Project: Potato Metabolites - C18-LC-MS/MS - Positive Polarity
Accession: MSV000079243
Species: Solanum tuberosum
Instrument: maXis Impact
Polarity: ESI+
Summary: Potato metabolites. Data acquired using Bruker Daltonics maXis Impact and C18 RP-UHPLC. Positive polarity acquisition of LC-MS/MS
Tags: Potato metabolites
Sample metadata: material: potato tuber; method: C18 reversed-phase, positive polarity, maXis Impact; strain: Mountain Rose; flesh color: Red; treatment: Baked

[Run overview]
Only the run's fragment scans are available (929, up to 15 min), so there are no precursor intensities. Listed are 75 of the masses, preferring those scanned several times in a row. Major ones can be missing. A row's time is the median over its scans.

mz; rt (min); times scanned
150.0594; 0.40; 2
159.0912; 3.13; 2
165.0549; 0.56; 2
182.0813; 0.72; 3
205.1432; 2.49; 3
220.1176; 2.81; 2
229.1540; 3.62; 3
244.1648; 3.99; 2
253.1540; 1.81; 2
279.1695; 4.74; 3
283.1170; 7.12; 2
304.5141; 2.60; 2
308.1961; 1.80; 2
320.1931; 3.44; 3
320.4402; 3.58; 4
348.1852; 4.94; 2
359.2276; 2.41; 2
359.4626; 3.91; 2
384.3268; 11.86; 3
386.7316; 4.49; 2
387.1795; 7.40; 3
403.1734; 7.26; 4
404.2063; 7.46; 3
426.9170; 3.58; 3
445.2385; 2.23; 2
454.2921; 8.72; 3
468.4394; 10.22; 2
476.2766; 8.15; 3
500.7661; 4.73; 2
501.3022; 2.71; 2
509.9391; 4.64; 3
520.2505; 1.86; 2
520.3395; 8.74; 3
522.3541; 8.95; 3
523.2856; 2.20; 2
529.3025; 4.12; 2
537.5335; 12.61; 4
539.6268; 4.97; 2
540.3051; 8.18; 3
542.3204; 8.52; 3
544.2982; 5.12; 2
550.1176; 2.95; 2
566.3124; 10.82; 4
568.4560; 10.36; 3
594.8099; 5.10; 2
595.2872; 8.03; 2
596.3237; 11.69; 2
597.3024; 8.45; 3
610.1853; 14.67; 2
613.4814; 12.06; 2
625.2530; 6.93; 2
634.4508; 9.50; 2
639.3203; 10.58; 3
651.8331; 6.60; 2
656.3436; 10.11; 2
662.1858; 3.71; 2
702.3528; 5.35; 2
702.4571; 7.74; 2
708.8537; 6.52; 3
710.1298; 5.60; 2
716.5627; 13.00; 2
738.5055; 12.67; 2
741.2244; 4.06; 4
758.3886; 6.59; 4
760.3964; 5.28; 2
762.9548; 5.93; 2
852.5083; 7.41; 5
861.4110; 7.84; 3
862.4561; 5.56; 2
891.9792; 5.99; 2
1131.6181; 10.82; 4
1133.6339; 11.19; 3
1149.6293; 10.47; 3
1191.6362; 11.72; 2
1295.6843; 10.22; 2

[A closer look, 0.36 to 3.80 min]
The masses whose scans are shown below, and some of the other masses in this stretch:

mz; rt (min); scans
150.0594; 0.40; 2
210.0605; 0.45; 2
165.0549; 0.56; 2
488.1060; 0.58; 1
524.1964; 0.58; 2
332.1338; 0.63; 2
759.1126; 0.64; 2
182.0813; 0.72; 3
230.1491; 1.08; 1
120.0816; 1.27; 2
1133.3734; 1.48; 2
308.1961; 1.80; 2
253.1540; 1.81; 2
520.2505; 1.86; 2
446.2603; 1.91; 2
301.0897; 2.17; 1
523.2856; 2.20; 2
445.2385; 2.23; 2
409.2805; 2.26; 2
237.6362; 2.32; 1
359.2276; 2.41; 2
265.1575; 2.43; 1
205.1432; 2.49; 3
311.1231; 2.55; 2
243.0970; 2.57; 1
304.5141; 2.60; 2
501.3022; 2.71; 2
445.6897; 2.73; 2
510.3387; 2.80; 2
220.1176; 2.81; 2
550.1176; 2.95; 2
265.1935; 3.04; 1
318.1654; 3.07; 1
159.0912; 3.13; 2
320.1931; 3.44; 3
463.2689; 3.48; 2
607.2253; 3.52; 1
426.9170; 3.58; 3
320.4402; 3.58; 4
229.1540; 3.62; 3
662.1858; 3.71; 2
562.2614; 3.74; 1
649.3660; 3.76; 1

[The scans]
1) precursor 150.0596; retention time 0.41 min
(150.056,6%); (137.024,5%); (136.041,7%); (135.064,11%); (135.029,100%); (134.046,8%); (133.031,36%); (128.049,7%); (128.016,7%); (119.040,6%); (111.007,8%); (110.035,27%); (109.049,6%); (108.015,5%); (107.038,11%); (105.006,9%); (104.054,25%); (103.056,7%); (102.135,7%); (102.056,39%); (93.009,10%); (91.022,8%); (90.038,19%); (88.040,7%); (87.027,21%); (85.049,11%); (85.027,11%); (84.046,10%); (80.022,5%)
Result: Ion formula probably C5H12NO2S+. This scan alone may not settle the call. Some main peaks are unassigned, so the spectrum may be mixed.

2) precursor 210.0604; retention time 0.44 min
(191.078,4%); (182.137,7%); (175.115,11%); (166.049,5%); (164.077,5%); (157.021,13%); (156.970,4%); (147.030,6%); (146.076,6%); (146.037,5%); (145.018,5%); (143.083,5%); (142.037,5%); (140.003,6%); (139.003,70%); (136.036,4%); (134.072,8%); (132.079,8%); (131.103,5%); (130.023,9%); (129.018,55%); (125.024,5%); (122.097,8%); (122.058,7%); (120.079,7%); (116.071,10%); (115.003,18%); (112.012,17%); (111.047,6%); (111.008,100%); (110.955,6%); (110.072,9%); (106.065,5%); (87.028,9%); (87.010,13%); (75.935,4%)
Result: [M+NH4]+ of C6H8O7, probably Citric acid, O=C(O)CC(O)(CC(=O)O)C(=O)O. Class: Carboxylic acids and derivatives.
Candidates for C6H8O7 [M+NH4]+, with the chance of each: Citric acid, O=C(O)CC(O)(CC(=O)O)C(=O)O: 75%; other: 25%
Fragment ions: 111.008 C5H3O3+; 115.003 C4H3O4+; 129.018 C5H5O4+

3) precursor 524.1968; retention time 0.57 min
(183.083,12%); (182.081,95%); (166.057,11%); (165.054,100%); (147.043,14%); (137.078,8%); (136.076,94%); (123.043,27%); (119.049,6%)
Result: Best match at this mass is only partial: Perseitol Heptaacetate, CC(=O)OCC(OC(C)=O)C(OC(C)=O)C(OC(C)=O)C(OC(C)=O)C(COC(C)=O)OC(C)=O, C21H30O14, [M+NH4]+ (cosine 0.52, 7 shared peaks).

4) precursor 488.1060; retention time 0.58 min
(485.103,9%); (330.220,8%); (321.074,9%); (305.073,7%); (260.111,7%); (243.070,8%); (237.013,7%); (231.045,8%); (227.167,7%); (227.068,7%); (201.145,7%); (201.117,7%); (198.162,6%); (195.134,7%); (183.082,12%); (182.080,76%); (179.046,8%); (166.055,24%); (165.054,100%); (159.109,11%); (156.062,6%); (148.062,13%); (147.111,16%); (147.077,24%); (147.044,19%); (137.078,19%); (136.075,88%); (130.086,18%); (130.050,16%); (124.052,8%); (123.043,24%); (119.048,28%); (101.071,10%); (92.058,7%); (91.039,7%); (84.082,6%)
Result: Fragments with one fitting formula: 147.111 C6H15N2O2+, 130.050 C5H8NO3+, 101.071 C4H9N2O+, 91.039 C3H7O3+, 84.082 C5H10N+.

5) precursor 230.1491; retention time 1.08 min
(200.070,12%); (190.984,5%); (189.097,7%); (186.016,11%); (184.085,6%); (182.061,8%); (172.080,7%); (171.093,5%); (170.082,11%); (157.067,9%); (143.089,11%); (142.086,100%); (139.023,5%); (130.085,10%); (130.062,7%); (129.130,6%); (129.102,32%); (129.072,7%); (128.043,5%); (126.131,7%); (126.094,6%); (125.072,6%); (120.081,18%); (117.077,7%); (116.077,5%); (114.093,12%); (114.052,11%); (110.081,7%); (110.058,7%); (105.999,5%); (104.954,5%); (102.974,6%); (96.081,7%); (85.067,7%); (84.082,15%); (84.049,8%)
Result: Ranked ion formulas (unconfirmed): C10H20N3O3+, score 0.18. Fragments with one fitting formula: 96.081 C6H10N+, 84.082 C5H10N+.

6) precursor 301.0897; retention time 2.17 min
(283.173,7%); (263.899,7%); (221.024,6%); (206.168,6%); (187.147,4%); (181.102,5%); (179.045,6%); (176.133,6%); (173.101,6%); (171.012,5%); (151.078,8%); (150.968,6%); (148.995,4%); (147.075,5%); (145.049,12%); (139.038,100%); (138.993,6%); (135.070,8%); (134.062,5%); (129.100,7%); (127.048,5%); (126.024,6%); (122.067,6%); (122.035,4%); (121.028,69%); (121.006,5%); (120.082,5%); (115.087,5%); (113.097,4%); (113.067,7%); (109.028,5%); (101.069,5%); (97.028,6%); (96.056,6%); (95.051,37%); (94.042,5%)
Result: Ion formula probably C13H17O8+. This scan alone may not settle the call.
Fragment ions: 97.028 C5H5O2+; 109.028 C6H5O2+ loss of C7H12O6; 113.097 C7H13O+ loss of C6H4O7; 121.028 C7H5O2+ loss of C6H12O6; 139.038 C7H7O3+ loss of C6H10O5; 145.049 C6H9O4+ loss of C7H8O4

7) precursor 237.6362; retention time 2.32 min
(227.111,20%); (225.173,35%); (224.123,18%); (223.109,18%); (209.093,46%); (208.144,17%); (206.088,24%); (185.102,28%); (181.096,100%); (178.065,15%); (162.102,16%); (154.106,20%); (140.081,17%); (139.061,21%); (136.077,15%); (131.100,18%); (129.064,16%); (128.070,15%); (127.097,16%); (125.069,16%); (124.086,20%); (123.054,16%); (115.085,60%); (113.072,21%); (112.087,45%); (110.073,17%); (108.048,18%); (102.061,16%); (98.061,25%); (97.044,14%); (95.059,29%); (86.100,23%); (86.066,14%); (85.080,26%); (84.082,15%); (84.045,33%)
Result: Unassigned.

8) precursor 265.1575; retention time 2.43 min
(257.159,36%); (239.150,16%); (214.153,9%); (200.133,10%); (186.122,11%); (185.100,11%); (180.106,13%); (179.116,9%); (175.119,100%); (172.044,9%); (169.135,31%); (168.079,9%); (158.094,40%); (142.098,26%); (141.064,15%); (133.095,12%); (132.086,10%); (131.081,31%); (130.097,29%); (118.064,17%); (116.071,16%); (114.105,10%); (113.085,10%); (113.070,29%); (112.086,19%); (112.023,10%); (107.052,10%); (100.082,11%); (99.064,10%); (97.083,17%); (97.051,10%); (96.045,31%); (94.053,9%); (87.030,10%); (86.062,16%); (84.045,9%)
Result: Fragments with one fitting formula: 169.135 C9H17N2O+, 116.071 C5H10NO2+, 84.045 C4H6NO+.

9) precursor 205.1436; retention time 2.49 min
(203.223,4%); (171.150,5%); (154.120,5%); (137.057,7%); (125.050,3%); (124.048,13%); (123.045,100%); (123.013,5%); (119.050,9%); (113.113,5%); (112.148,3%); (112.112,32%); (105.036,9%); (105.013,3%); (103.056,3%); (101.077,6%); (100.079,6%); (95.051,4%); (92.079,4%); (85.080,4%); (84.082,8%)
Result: Fragments with one fitting formula: 112.112 C7H14N+, 84.082 C5H10N+.

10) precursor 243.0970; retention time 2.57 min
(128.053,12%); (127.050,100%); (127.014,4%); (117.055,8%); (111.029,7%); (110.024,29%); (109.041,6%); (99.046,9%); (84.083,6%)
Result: Likely 5-Methyl-3-deoxyuridine, Cc1cn(C2OC(CO)CC2O)c(=O)[nH]c1=O or a close isomer (C10H14N2O5, [M+H]+).
Fragment ions: 110.024 C5H4NO2+ loss of C5H11NO3; 117.055 C5H9O3+ loss of C5H6N2O2; 127.050 C5H7N2O2+ loss of C5H8O3

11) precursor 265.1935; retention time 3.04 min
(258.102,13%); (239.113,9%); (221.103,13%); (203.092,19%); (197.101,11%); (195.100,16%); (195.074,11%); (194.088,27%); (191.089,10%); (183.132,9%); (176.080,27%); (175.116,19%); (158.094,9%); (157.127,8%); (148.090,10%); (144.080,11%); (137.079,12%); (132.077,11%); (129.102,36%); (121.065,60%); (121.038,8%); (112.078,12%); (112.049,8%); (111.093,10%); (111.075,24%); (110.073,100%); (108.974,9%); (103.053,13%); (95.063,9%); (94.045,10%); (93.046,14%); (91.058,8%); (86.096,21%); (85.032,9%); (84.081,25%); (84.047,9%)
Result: Ranked ion formulas (unconfirmed): C12H29N2O2S+, score 0.14. Fragments with one fitting formula: 111.093 C6H11N2+, 86.096 C5H12N+, 84.081 C5H10N+.

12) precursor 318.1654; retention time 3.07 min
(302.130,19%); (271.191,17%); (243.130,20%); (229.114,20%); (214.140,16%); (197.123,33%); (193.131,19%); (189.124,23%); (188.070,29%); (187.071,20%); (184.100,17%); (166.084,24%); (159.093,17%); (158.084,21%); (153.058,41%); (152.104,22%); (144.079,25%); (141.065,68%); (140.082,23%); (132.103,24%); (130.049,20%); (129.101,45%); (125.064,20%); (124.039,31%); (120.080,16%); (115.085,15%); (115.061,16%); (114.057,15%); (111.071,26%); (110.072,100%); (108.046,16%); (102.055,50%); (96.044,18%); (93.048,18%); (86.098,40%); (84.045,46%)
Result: Ranked ion formulas (unconfirmed): C13H24N3O6+, score 0.14. Neutral losses: C5H7NO3 to 189.124, C8H13NO5 to 115.085. Fragments with one fitting formula: 102.055 C4H8NO2+, 86.098 C5H12N+, 84.045 C4H6NO+.

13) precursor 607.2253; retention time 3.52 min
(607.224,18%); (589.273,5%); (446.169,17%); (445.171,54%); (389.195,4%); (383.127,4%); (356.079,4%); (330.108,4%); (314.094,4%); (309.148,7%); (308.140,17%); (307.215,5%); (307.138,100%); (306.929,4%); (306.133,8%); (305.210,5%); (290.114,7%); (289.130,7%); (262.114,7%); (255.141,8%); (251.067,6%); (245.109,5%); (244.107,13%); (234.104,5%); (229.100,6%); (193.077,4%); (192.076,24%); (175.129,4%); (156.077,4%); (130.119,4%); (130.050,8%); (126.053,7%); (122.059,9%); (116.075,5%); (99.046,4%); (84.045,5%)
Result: Neutral losses: C6H10O5 to 445.171. Fragments with one fitting formula: 84.045 C4H6NO+.

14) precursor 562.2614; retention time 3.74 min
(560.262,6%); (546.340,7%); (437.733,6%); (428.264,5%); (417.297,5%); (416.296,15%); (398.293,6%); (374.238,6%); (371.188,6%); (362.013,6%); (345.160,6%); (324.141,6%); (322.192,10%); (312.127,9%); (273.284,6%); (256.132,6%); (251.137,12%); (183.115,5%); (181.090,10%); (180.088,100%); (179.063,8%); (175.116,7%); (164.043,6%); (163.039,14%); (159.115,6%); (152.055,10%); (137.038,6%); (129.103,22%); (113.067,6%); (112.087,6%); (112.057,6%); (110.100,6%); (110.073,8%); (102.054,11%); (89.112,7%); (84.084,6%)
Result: Fragments with one fitting formula: 102.054 C4H8NO2+.

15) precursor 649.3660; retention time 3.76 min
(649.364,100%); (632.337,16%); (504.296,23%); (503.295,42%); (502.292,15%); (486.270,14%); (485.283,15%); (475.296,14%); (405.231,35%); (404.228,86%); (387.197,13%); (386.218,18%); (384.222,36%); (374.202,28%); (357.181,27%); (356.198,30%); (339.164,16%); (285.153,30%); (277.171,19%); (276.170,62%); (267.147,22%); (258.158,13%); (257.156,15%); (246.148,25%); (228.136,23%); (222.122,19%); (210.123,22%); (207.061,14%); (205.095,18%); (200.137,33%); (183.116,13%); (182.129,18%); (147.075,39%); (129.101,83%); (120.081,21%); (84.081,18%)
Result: Neutral losses: NH3 to 632.337. Fragments with one fitting formula: 147.075 C5H11N2O3+, 84.081 C5H10N+.

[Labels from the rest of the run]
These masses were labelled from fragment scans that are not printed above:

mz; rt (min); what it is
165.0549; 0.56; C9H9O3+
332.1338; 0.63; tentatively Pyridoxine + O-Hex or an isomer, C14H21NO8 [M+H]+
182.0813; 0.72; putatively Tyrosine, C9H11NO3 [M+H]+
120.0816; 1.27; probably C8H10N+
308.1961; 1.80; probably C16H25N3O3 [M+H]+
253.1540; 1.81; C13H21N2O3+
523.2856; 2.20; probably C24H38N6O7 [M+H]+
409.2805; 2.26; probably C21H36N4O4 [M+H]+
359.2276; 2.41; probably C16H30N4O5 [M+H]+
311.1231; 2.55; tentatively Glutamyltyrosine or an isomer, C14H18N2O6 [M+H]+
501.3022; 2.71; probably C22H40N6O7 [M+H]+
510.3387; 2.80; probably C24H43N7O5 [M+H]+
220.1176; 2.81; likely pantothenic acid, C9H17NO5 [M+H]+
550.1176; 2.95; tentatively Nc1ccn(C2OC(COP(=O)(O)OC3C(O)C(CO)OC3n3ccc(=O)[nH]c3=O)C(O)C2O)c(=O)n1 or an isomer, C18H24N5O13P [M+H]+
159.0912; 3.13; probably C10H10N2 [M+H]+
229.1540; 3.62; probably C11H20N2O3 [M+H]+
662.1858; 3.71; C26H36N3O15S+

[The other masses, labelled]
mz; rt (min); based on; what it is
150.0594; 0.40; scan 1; tentatively C5H12NO2S+ (the spectrum may be mixed)
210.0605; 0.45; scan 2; likely Citric acid, C6H8O7 [M+NH4]+
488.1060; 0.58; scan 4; no label
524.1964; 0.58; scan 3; no label
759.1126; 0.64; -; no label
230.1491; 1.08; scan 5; no label
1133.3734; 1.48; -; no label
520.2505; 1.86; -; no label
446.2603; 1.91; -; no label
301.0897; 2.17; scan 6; tentatively C13H17O8+
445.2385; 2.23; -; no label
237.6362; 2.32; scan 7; no label
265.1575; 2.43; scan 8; no label
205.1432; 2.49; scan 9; no label
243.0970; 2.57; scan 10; likely 5-Methyl-3-deoxyuridine or an isomer, C10H14N2O5 [M+H]+
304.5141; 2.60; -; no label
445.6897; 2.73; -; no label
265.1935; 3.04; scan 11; no label
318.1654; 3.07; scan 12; no label
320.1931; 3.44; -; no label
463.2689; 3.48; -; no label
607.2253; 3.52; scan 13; no label
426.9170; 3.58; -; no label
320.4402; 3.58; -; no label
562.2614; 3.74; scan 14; no label
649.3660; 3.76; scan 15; no label